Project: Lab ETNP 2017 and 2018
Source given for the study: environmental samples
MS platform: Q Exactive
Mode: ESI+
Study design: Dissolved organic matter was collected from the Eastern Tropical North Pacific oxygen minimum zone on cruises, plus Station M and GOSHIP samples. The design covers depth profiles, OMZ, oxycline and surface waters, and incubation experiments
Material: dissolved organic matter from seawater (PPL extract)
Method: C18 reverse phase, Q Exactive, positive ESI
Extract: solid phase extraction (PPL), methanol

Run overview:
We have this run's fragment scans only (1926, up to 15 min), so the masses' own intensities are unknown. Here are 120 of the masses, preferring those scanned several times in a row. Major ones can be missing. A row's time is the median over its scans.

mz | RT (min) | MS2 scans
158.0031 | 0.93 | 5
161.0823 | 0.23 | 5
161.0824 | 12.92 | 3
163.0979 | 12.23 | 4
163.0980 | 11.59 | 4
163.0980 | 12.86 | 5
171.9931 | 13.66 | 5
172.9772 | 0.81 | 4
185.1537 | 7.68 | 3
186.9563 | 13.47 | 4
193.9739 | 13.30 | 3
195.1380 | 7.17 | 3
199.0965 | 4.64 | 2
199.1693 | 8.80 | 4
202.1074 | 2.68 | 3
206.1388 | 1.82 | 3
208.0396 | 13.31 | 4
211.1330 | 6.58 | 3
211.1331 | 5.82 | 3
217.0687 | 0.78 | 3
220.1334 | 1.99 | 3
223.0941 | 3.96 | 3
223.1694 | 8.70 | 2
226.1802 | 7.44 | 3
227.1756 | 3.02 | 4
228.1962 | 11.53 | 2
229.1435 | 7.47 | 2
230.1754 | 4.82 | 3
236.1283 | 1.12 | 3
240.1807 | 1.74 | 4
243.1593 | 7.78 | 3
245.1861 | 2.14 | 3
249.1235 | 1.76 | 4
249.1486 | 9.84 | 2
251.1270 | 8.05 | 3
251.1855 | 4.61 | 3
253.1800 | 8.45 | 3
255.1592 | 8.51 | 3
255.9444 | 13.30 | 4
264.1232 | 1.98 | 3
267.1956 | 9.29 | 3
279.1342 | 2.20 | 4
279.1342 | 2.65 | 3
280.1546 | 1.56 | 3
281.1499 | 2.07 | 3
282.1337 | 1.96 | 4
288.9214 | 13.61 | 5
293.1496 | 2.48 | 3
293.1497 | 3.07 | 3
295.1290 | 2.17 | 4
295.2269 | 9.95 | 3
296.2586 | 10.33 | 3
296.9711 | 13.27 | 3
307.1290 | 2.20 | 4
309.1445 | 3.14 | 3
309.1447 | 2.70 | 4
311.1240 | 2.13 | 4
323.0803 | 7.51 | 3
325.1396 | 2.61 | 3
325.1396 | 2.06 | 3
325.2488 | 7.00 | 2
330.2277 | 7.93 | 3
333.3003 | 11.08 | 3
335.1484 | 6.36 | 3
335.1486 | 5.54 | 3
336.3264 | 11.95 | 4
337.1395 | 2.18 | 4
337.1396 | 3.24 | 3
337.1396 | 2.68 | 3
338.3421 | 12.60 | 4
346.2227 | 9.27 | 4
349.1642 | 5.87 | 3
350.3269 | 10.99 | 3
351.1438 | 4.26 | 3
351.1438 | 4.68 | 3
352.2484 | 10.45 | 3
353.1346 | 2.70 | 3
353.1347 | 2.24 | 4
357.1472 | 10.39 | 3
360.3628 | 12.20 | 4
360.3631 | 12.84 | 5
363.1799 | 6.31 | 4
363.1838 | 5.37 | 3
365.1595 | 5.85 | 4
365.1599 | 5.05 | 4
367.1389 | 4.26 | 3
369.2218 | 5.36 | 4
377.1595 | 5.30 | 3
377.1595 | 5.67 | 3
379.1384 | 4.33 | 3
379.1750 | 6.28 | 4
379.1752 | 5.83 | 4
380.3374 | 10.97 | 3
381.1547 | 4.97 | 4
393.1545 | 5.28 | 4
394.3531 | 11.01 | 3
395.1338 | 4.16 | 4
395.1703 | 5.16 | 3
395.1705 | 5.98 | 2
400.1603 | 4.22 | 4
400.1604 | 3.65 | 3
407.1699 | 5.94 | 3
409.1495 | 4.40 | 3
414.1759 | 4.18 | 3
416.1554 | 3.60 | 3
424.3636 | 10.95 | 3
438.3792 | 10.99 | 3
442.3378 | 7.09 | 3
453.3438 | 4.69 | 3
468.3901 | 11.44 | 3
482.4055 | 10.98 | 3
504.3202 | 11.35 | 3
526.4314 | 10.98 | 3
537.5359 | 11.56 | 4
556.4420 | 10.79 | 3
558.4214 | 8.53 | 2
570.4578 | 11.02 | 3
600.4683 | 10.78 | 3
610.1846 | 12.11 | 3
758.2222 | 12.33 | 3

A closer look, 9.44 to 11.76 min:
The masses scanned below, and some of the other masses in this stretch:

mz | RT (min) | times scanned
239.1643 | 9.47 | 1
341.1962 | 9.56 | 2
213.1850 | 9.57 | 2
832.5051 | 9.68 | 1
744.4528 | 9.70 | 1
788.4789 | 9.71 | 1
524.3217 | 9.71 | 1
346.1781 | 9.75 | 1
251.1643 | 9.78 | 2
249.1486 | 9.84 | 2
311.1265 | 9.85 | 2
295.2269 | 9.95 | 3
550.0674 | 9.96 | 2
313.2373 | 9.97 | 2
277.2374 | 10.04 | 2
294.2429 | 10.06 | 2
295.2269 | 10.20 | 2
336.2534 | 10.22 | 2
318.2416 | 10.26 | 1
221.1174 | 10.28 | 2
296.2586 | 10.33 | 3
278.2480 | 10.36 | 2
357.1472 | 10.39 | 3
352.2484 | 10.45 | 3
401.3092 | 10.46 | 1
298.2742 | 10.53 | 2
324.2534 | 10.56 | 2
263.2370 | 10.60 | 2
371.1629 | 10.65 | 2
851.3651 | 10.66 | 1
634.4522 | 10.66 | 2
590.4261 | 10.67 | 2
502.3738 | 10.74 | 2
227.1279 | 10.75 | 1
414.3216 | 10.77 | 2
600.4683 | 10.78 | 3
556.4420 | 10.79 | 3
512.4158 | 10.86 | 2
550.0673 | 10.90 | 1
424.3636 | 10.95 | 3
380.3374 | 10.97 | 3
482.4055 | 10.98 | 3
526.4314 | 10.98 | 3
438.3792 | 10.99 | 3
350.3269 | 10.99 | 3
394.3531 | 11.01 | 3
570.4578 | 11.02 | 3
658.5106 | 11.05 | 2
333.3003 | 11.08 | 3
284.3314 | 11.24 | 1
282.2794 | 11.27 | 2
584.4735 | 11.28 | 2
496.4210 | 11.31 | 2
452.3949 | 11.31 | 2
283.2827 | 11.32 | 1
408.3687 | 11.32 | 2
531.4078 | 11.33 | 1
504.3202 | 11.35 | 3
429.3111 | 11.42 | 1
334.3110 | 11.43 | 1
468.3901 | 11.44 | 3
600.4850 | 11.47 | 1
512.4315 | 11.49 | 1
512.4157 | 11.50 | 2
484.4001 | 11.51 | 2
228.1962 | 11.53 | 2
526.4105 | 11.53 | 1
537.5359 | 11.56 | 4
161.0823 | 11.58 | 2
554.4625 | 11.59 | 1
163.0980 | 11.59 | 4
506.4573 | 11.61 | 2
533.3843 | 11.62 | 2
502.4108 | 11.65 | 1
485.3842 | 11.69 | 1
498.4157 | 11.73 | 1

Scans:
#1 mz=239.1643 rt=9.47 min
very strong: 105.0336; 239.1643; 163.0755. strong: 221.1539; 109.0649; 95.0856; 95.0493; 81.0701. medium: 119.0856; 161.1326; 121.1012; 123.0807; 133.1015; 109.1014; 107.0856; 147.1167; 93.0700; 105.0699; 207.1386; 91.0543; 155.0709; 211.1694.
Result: The ion is C14H23O3+. A better scan would help confirm this.
Peaks: m/z 239.1643 C14H23O3+ precursor | m/z 221.1539 C14H21O2+ (H2O lost) | m/z 211.1694 C13H23O2+ (CO lost) | m/z 207.1386 C13H19O2+ (CH4O lost) | m/z 161.1326 C12H17+ (C2H6O3 lost) | m/z 155.0709 C8H11O3+ (C6H12 lost) | m/z 147.1167 C11H15+ (C3H8O3 lost) | m/z 133.1015 C10H13+ | m/z 123.0807 C8H11O+ | m/z 121.1012 C9H13+ | m/z 119.0856 C9H11+ | m/z 109.1014 C8H13+ | m/z 109.0649 C7H9O+ | m/z 107.0856 C8H11+ | m/z 105.0699 C8H9+ | m/z 105.0336 C7H5O+ | m/z 95.0856 C7H11+ | m/z 95.0493 C6H7O+ | m/z 93.0700 C7H9+ | m/z 91.0543 C7H7+ | m/z 81.0701 C6H9+

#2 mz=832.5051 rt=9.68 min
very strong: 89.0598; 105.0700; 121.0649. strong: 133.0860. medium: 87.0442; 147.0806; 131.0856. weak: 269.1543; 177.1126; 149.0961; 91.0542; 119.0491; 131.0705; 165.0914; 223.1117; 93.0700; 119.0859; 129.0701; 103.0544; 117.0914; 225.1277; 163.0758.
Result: Likely formula C42H70O15 ([M+NH4]+, ion C42H74NO15+).
Peaks: m/z 269.1543 C18H21O2+ | m/z 223.1117 C16H15O+ | m/z 177.1126 C8H17O4+ | m/z 165.0914 C10H13O2+ | m/z 149.0961 C10H13O+ | m/z 147.0806 C10H11O+ | m/z 133.0860 C6H13O3+ | m/z 131.0856 C10H11+ | m/z 131.0705 C6H11O3+ | m/z 121.0649 C8H9O+ | m/z 119.0491 C8H7O+ | m/z 105.0700 C8H9+ | m/z 93.0700 C7H9+ | m/z 91.0542 C7H7+ | m/z 89.0598 C4H9O2+ | m/z 87.0442 C4H7O2+

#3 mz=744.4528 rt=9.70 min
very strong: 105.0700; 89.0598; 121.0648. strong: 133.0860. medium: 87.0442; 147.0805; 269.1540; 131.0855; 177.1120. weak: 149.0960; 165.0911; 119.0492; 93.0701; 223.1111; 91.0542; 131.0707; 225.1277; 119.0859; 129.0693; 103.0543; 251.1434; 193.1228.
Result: Likely formula C38H62O13 ([M+NH4]+, ion C38H66NO13+).
Peaks: m/z 269.1540 C18H21O2+ | m/z 225.1277 C16H17O+ | m/z 223.1111 C16H15O+ | m/z 177.1120 C8H17O4+ | m/z 165.0911 C10H13O2+ | m/z 149.0960 C10H13O+ | m/z 147.0805 C10H11O+ | m/z 133.0860 C6H13O3+ | m/z 131.0855 C10H11+ | m/z 131.0707 C6H11O3+ | m/z 129.0693 C10H9+ | m/z 121.0648 C8H9O+ | m/z 119.0859 C9H11+ | m/z 119.0492 C8H7O+ | m/z 105.0700 C8H9+ | m/z 93.0701 C7H9+ | m/z 91.0542 C7H7+ | m/z 89.0598 C4H9O2+ | m/z 87.0442 C4H7O2+

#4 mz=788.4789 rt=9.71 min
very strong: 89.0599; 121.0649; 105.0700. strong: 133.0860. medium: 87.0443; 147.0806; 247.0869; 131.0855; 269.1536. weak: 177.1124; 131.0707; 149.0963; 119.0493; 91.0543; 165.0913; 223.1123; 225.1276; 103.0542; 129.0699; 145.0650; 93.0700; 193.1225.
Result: Likely formula C40H66O14 ([M+NH4]+, ion C40H70NO14+).
Peaks: m/z 269.1536 C18H21O2+ | m/z 225.1276 C16H17O+ | m/z 223.1123 C16H15O+ | m/z 177.1124 C8H17O4+ | m/z 165.0913 C10H13O2+ | m/z 149.0963 C10H13O+ | m/z 147.0806 C10H11O+ | m/z 133.0860 C6H13O3+ | m/z 131.0855 C10H11+ | m/z 131.0707 C6H11O3+ | m/z 121.0649 C8H9O+ | m/z 119.0493 C8H7O+ | m/z 105.0700 C8H9+ | m/z 91.0543 C7H7+ | m/z 89.0599 C4H9O2+ | m/z 87.0443 C4H7O2+

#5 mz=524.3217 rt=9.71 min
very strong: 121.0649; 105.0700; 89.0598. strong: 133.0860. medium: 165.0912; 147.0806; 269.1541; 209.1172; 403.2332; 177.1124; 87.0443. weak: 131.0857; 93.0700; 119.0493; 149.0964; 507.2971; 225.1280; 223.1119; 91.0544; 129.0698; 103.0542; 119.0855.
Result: Tentative composition C28H46NO8+.
Peaks: m/z 507.2971 C28H43O8+ (NH3 lost) | m/z 403.2332 C20H35O8+ | m/z 269.1541 C18H21O2+ | m/z 225.1280 C16H17O+ | m/z 223.1119 C16H15O+ | m/z 209.1172 C12H17O3+ | m/z 165.0912 C10H13O2+ | m/z 149.0964 C10H13O+ | m/z 147.0806 C10H11O+ | m/z 131.0857 C10H11+ | m/z 121.0649 C8H9O+ | m/z 119.0493 C8H7O+ | m/z 105.0700 C8H9+ | m/z 93.0700 C7H9+ | m/z 91.0544 C7H7+ | m/z 87.0443 C4H7O2+

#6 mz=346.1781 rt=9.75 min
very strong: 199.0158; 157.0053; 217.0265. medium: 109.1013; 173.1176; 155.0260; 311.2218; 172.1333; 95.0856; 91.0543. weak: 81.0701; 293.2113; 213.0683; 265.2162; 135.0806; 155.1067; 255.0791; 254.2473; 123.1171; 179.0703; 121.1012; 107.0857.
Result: By mass alone: 173.1176 C9H17O3+, 172.1333 C9H18NO2+, 155.1067 C9H15O2+, 135.0806 C9H11O+, 123.1171 C9H15+, 109.1013 C8H13+, 95.0856 C7H11+, 91.0543 C7H7+, 81.0701 C6H9+. No formula scored well. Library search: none.

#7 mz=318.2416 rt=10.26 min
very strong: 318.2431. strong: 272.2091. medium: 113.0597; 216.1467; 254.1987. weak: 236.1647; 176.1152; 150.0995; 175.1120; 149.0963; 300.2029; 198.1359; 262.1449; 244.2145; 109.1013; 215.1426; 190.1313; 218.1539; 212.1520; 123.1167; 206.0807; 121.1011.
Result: Tentative composition C18H33NNaO2+. This ion alone may not settle the call.

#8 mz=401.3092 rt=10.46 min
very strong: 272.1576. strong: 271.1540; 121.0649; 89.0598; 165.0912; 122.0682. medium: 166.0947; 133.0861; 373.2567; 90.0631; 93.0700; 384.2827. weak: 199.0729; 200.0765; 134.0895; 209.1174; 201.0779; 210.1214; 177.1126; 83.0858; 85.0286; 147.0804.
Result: The ion is C22H42NO5+. Class: Benzene and substituted derivatives. The selected precursor is its M+1 isotope peak.

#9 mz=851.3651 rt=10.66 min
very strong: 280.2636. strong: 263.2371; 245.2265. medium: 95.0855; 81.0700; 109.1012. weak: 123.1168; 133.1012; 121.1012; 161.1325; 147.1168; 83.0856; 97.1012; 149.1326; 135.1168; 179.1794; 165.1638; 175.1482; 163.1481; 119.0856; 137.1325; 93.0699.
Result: By mass alone: 165.1638 C12H21+, 161.1325 C12H17+, 149.1326 C11H17+, 147.1168 C11H15+, 135.1168 C10H15+, 133.1012 C10H13+, 123.1168 C9H15+, 121.1012 C9H13+, 109.1012 C8H13+, 97.1012 C7H13+, 95.0855 C7H11+, 83.0856 C6H11+, 81.0700 C6H9+. No formula scored well. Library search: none.

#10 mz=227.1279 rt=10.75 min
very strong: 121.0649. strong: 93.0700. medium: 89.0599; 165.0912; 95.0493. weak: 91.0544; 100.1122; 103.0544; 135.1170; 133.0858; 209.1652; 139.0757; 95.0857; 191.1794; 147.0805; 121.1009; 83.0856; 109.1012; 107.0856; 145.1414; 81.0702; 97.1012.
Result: Likely formula C12H18O4 ([M+H]+, ion C12H19O4+).
Structure candidates for C12H18O4 [M+H]+, most likely first: 2-[2-(2-phenoxyethoxy)ethoxy]ethanol, OCCOCCOCCOc1ccccc1 (0.47) | not listed (0.53)
Peaks: m/z 165.0912 C10H13O2+ (C2H6O2 lost) | m/z 121.0649 C8H9O+ | m/z 103.0544 C8H7+ | m/z 95.0493 C6H7O+ | m/z 93.0700 C7H9+ | m/z 91.0544 C7H7+ | m/z 89.0599 C4H9O2+

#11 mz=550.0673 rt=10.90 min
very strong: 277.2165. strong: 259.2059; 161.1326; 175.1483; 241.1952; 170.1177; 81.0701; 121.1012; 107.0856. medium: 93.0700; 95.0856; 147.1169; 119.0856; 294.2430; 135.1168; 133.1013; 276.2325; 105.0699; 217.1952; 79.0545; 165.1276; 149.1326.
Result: By mass alone: 170.1177 C9H16NO2+, 165.1276 C11H17O+, 161.1326 C12H17+, 149.1326 C11H17+, 147.1169 C11H15+, 135.1168 C10H15+, 133.1013 C10H13+, 121.1012 C9H13+, 119.0856 C9H11+, 107.0856 C8H11+, 105.0699 C8H9+, 95.0856 C7H11+, 93.0700 C7H9+, 81.0701 C6H9+, 79.0545 C6H7+. No formula scored well. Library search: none.

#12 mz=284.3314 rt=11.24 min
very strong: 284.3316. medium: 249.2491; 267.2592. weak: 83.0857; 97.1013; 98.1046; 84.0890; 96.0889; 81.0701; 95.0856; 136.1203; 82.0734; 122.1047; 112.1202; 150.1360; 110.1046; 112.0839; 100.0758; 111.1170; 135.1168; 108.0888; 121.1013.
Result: By mass alone: 83.0857 C6H11+, 81.0701 C6H9+. No formula scored well. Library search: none.

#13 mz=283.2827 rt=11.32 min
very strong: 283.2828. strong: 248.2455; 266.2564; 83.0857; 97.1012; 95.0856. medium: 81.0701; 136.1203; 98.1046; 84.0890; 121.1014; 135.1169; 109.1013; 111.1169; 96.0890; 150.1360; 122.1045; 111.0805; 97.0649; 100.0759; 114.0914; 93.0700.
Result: The ion is C18H36NO+. Class: Fatty Acyls. The selected precursor is its M+1 isotope peak.

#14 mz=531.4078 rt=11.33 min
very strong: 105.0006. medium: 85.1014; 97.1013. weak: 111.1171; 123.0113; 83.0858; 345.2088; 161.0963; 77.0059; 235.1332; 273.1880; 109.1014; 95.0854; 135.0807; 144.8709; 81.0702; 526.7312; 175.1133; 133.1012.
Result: Likely formula C30H58O5S ([M+H]+, ion C30H59O5S+). Class: Carboxylic acids and derivatives.
Structure candidates for C30H58O5S [M+H]+, most likely first: Didodecyl 3,3'-sulphinylbispropionate, CCCCCCCCCCCCOC(=O)CC[S+]([O-])CCC(=O)OCCCCCCCCCCCC (0.44) | CCCCCCCCCCCCOC(=O)CCSCCC(=O)OCCCCCCC(O)CCCCC (0.04) | CCCCCCCCCCCCOC(=O)CCSCC(O)C(=O)OCCCCCCCCCCCC (0.03) | CCCCCCCCCCCCOC(=O)CCSCCC(=O)OCCCCCCCCCCCCO (in silico) (0.03) | not listed (0.46)
Peaks: m/z 345.2088 C18H33O4S+ | m/z 161.0963 C11H13O+ | m/z 123.0113 C3H7O3S+ | m/z 111.1171 C8H15+ | m/z 105.0006 C3H5O2S+ | m/z 97.1013 C7H13+ | m/z 85.1014 C6H13+ | m/z 83.0858 C6H11+ | m/z 77.0059 C2H5OS+

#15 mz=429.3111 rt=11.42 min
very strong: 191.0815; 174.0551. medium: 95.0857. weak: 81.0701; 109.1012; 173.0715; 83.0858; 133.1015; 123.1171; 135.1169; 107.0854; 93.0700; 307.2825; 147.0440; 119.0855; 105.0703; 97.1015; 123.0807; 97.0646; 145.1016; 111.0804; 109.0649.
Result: Tentative formulas, best first: C26H41N2O3+, score 0.76. If right, neutral C26H40N2O3, [M+H]+. Under C26H41N2O3+: fragments: 191.0815 C10H11N2O2+, 174.0551 C10H8NO2+, 173.0715 C10H9N2O+, 135.1169 C10H15+, 133.1015 C10H13+, 123.1171 C9H15+, 109.1012 C8H13+, 107.0854 C8H11+, 95.0857 C7H11+, 83.0858 C6H11+, 81.0701 C6H9+. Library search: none.

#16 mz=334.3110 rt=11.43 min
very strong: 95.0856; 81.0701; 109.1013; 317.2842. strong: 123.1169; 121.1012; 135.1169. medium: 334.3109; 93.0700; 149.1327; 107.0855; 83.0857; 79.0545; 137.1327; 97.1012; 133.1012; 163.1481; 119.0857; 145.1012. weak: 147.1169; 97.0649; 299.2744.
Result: The ion is C22H40NO+.
Peaks: m/z 334.3109 C22H40NO+ precursor | m/z 317.2842 C22H37O+ (NH3 lost) | m/z 299.2744 C22H35+ (H2O + NH3 lost) | m/z 163.1481 C12H19+ | m/z 149.1327 C11H17+ | m/z 147.1169 C11H15+ | m/z 145.1012 C11H13+ | m/z 137.1327 C10H17+ | m/z 135.1169 C10H15+ | m/z 133.1012 C10H13+ | m/z 123.1169 C9H15+ | m/z 121.1012 C9H13+ | m/z 119.0857 C9H11+ | m/z 109.1013 C8H13+ | m/z 107.0855 C8H11+ | m/z 97.1012 C7H13+ | m/z 97.0649 C6H9O+ | m/z 95.0856 C7H11+ | m/z 93.0700 C7H9+ | m/z 83.0857 C6H11+ | m/z 81.0701 C6H9+ | m/z 79.0545 C6H7+

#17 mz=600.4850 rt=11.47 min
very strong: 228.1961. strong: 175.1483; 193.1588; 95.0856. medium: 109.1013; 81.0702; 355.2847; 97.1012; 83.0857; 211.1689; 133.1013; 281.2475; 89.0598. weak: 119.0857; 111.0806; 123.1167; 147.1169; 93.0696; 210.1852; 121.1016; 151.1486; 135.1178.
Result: Tentative formulas, best first: C34H66NO7+, score 0.88. If right, neutral C34H65NO7, [M+H]+. Under C34H66NO7+: assigned ions: 355.2847 C21H39O4+, 281.2475 C18H33O2+, 228.1961 C13H26NO2+, 211.1689 C13H23O2+, 210.1852 C13H24NO+, 193.1588 C13H21O+, 175.1483 C13H19+, 151.1486 C11H19+, 147.1169 C11H15+, 135.1178 C10H15+, 133.1013 C10H13+, 123.1167 C9H15+, 121.1016 C9H13+, 119.0857 C9H11+, 111.0806 C7H11O+, 109.1013 C8H13+, 97.1012 C7H13+, 95.0856 C7H11+, 93.0696 C7H9+, 83.0857 C6H11+, 81.0702 C6H9+. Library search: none.

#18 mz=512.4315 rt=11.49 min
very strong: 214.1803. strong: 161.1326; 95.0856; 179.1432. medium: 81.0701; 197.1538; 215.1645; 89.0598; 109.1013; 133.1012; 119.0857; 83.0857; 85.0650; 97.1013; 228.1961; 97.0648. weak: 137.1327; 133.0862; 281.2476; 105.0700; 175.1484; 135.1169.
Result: The ion is C30H58NO5+.
Peaks: m/z 281.2476 C18H33O2+ | m/z 228.1961 C13H26NO2+ | m/z 215.1645 C12H23O3+ | m/z 214.1803 C12H24NO2+ | m/z 197.1538 C12H21O2+ | m/z 179.1432 C12H19O+ | m/z 175.1484 C13H19+ | m/z 161.1326 C12H17+ | m/z 137.1327 C10H17+ | m/z 135.1169 C10H15+ | m/z 133.1012 C10H13+ | m/z 119.0857 C9H11+ | m/z 109.1013 C8H13+ | m/z 105.0700 C8H9+ | m/z 97.1013 C7H13+ | m/z 97.0648 C6H9O+ | m/z 95.0856 C7H11+ | m/z 85.0650 C5H9O+ | m/z 83.0857 C6H11+ | m/z 81.0701 C6H9+

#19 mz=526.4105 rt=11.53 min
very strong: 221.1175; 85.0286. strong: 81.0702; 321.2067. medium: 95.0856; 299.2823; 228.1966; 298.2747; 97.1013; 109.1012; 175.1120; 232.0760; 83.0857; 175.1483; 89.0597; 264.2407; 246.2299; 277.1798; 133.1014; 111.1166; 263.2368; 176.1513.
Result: Tentative composition C30H56NO6+. A better scan would help confirm this.
Peaks: m/z 298.2747 C18H36NO2+ | m/z 277.1798 C17H25O3+ | m/z 263.2368 C18H31O+ | m/z 228.1966 C13H26NO2+ | m/z 221.1175 C13H17O3+ | m/z 175.1483 C13H19+ | m/z 175.1120 C12H15O+ | m/z 133.1014 C10H13+ | m/z 111.1166 C8H15+ | m/z 109.1012 C8H13+ | m/z 97.1013 C7H13+ | m/z 95.0856 C7H11+ | m/z 85.0286 C4H5O2+ | m/z 83.0857 C6H11+ | m/z 81.0702 C6H9+

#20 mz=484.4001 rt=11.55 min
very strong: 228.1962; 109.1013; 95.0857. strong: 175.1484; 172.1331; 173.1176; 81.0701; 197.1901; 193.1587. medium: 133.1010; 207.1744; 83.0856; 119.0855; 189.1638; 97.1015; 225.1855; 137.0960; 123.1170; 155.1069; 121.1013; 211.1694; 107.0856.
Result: Tentative composition C28H54NO5+.
Peaks: m/z 228.1962 C13H26NO2+ | m/z 225.1855 C14H25O2+ | m/z 211.1694 C13H23O2+ | m/z 207.1744 C14H23O+ | m/z 197.1901 C13H25O+ | m/z 193.1587 C13H21O+ | m/z 189.1638 C14H21+ | m/z 175.1484 C13H19+ | m/z 173.1176 C9H17O3+ | m/z 172.1331 C9H18NO2+ | m/z 155.1069 C9H15O2+ | m/z 137.0960 C9H13O+ | m/z 133.1010 C10H13+ | m/z 123.1170 C9H15+ | m/z 121.1013 C9H13+ | m/z 119.0855 C9H11+ | m/z 109.1013 C8H13+ | m/z 107.0856 C8H11+ | m/z 97.1015 C7H13+ | m/z 95.0857 C7H11+ | m/z 83.0856 C6H11+ | m/z 81.0701 C6H9+

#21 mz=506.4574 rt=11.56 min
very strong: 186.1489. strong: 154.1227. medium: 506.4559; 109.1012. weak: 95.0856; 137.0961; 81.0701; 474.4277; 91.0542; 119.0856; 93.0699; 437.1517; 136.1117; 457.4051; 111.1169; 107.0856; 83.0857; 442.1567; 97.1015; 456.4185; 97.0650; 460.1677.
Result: Likely formula C32H59NO3 ([M+H]+, ion C32H60NO3+).
Structure candidates for C32H59NO3 [M+H]+, most likely first: CCCCCCCCC=CCCCCCCCCCCCC(=O)NCC1(CC(=O)OC)CCCCC1 (in silico) (0.20) | not listed (0.80)
Peaks: m/z 506.4559 C32H60NO3+ precursor | m/z 186.1489 C10H20NO2+ | m/z 154.1227 C9H16NO+ | m/z 137.0961 C9H13O+ | m/z 109.1012 C8H13+ | m/z 95.0856 C7H11+ | m/z 81.0701 C6H9+

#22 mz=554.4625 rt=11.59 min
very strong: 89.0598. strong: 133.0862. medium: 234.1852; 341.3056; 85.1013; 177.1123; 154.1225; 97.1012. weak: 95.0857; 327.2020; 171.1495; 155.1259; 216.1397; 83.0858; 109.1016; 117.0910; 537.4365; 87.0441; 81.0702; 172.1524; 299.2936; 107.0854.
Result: Likely formula C29H60O8 ([M+NH4]+, ion C29H64NO8+).
Structure candidates for C29H60O8 [M+NH4]+, most likely first: CCCCCCCCCCCCCCCOCCOCCOCCOCCOCCOCCOCCO (0.41) | CC(C)CCCC(C)CCCC(C)CCOCCOCCOCCOCCOCCOCCOCCO (0.04) | not listed (0.55)
Peaks: m/z 537.4365 C29H61O8+ (NH3 lost) | m/z 327.2020 C14H31O8+ | m/z 234.1852 C15H24NO+ | m/z 154.1225 C9H16NO+ | m/z 117.0910 C6H13O2+ | m/z 109.1016 C8H13+ | m/z 97.1012 C7H13+ | m/z 95.0857 C7H11+ | m/z 87.0441 C4H7O2+ | m/z 85.1013 C6H13+ | m/z 83.0858 C6H11+ | m/z 81.0702 C6H9+

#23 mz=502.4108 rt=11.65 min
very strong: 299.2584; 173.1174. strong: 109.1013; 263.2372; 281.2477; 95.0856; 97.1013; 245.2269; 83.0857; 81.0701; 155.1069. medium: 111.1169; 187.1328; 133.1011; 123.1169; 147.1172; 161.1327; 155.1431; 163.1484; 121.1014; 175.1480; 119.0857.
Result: The ion is C28H56NO6+.
Peaks: m/z 299.2584 C18H35O3+ | m/z 281.2477 C18H33O2+ | m/z 263.2372 C18H31O+ | m/z 245.2269 C18H29+ | m/z 187.1328 C10H19O3+ | m/z 175.1480 C13H19+ | m/z 173.1174 C9H17O3+ | m/z 163.1484 C12H19+ | m/z 161.1327 C12H17+ | m/z 155.1431 C10H19O+ | m/z 155.1069 C9H15O2+ | m/z 147.1172 C11H15+ | m/z 133.1011 C10H13+ | m/z 123.1169 C9H15+ | m/z 121.1014 C9H13+ | m/z 119.0857 C9H11+ | m/z 111.1169 C8H15+ | m/z 109.1013 C8H13+ | m/z 97.1013 C7H13+ | m/z 95.0856 C7H11+ | m/z 83.0857 C6H11+ | m/z 81.0701 C6H9+

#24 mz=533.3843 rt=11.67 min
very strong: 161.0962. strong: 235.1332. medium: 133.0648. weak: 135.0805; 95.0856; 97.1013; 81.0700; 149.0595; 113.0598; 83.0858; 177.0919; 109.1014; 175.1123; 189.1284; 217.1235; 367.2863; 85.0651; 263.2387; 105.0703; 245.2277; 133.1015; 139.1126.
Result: The ion is C32H53O6+.
Peaks: m/z 235.1332 C14H19O3+ | m/z 217.1235 C14H17O2+ | m/z 189.1284 C13H17O+ | m/z 177.0919 C11H13O2+ | m/z 175.1123 C12H15O+ | m/z 161.0962 C11H13O+ | m/z 149.0595 C9H9O2+ | m/z 135.0805 C9H11O+ | m/z 133.0648 C9H9O+ | m/z 113.0598 C6H9O2+ | m/z 109.1014 C8H13+ | m/z 97.1013 C7H13+ | m/z 95.0856 C7H11+ | m/z 83.0858 C6H11+ | m/z 81.0700 C6H9+

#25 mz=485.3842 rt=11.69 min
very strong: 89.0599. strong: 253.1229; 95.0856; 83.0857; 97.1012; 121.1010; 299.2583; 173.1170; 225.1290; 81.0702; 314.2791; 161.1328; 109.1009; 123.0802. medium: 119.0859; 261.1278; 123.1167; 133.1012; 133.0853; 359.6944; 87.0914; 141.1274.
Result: Tentative composition C28H53O6+.
Structure candidates for C28H52O6 [M+H]+, most likely first: CC(C)(C)C1CCC2OCCOCCOC3CC(C(C)(C)C)CCC3OCCOCCOC2C1 (0.19) | CC(C)(C)C1CCC2OCCOCCOC3CCC(C(C)(C)C)CC3OCCOCCOC2C1 (0.04) | not listed (0.77)
Peaks: m/z 299.2583 C18H35O3+ | m/z 173.1170 C9H17O3+ | m/z 161.1328 C12H17+ | m/z 141.1274 C9H17O+ | m/z 133.1012 C10H13+ | m/z 123.1167 C9H15+ | m/z 123.0802 C8H11O+ | m/z 121.1010 C9H13+ | m/z 119.0859 C9H11+ | m/z 109.1009 C8H13+ | m/z 97.1012 C7H13+ | m/z 95.0856 C7H11+ | m/z 83.0857 C6H11+ | m/z 81.0702 C6H9+

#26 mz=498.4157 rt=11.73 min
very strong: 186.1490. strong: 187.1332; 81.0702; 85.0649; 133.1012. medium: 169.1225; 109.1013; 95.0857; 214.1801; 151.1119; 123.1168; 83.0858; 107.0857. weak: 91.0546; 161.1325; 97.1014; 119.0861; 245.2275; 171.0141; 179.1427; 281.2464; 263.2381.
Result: Tentative composition C29H56NO5+.
Peaks: m/z 263.2381 C18H31O+ | m/z 245.2275 C18H29+ | m/z 214.1801 C12H24NO2+ | m/z 187.1332 C10H19O3+ | m/z 186.1490 C10H20NO2+ | m/z 179.1427 C12H19O+ | m/z 169.1225 C10H17O2+ | m/z 161.1325 C12H17+ | m/z 151.1119 C10H15O+ | m/z 133.1012 C10H13+ | m/z 123.1168 C9H15+ | m/z 119.0861 C9H11+ | m/z 109.1013 C8H13+ | m/z 107.0857 C8H11+ | m/z 97.1014 C7H13+ | m/z 95.0857 C7H11+ | m/z 91.0546 C7H7+ | m/z 85.0649 C5H9O+ | m/z 83.0858 C6H11+ | m/z 81.0702 C6H9+

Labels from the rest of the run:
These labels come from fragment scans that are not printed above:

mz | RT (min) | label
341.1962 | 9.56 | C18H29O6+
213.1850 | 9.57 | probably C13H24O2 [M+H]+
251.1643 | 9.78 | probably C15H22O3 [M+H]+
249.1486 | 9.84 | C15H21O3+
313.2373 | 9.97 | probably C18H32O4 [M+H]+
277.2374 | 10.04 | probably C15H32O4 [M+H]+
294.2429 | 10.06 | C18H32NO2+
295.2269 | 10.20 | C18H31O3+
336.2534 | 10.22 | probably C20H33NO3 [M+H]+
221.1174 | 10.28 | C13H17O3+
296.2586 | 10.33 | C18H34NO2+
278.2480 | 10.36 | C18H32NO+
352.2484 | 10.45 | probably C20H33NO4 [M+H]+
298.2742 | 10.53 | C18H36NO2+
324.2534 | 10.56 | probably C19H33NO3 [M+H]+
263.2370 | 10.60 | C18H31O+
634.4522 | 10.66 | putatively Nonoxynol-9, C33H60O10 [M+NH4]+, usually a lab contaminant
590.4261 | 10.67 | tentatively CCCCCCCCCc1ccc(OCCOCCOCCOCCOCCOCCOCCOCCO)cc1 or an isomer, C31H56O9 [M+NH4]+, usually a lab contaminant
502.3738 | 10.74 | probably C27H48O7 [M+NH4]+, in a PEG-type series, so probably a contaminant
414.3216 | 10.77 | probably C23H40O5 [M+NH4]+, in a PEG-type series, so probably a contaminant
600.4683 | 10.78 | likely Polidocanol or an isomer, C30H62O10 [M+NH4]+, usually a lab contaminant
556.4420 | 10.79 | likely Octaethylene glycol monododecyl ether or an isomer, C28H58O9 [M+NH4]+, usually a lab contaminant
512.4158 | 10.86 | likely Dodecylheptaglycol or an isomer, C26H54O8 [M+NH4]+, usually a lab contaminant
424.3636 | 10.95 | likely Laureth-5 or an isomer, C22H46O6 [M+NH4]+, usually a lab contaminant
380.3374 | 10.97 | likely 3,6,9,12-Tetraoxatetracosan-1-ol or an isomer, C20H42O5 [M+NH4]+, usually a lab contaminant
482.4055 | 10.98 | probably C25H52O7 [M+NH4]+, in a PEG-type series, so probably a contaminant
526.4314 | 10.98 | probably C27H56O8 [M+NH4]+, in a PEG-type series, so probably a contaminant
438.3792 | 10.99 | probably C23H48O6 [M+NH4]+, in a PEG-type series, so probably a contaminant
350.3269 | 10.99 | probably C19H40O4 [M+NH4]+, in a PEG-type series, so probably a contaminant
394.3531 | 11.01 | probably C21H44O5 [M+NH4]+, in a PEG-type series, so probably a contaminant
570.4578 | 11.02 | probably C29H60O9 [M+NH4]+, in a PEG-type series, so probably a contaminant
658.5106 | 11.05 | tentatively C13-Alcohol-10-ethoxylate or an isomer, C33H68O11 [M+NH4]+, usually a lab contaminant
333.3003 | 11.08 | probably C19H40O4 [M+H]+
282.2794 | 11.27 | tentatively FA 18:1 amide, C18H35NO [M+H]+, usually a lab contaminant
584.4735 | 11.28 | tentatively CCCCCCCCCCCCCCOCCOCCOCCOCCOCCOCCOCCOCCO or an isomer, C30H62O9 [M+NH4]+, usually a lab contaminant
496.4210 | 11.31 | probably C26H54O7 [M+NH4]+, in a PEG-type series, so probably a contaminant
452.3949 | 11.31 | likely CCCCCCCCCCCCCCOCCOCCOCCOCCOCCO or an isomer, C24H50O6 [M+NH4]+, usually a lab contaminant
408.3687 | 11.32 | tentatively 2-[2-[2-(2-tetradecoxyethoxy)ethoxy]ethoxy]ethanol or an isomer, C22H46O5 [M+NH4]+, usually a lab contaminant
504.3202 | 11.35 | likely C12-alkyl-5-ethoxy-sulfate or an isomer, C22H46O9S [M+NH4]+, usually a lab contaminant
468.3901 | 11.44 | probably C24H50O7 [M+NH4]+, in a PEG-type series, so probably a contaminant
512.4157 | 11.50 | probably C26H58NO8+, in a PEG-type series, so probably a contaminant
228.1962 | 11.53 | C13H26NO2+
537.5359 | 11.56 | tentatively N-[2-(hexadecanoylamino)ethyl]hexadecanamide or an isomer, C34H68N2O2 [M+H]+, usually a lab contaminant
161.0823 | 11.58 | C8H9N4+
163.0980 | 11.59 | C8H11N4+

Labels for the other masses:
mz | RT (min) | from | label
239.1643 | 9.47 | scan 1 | probably C14H23O3+
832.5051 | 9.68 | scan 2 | probably C42H70O15 [M+NH4]+, in a PEG-type series, so probably a contaminant
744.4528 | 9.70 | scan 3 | probably C38H62O13 [M+NH4]+, in a PEG-type series, so probably a contaminant
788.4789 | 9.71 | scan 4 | probably C40H66O14 [M+NH4]+, in a PEG-type series, so probably a contaminant
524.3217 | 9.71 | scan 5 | tentatively C28H46NO8+, in a PEG-type series, so probably a contaminant
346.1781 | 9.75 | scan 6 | not assigned
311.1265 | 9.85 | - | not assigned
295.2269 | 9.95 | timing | probably [M+H-H2O]+ of the molecule that gives 313.2373 (C18H32O4)
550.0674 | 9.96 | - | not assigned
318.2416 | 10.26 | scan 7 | tentatively C18H33NNaO2+
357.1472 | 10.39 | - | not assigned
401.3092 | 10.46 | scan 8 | perhaps an isotope peak of C22H42NO5+
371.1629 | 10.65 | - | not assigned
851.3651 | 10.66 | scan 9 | not assigned
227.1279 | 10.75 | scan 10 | probably C12H18O4 [M+H]+
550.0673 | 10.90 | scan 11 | not assigned
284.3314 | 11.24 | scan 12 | not assigned
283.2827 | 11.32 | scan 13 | perhaps an isotope peak of C18H36NO+
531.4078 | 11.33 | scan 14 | probably C30H58O5S [M+H]+
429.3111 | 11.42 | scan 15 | not assigned
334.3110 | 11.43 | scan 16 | C22H40NO+
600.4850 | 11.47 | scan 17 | not assigned
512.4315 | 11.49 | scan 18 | C30H58NO5+
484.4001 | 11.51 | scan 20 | tentatively C28H54NO5+
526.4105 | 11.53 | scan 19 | tentatively C30H56NO6+
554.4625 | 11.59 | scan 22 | probably C29H60O8 [M+NH4]+, in a PEG-type series, so probably a contaminant
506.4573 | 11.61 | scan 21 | probably C32H59NO3 [M+H]+
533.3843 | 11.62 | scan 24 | C32H53O6+
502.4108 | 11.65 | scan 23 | C28H56NO6+
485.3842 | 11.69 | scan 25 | tentatively C28H53O6+
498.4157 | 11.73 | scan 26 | tentatively C29H56NO5+

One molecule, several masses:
- At 9.97 min, 2 masses probably come from one molecule, C18H32O4: 313.2373 [M+H]+ and 295.2269 [M+H-H2O]+.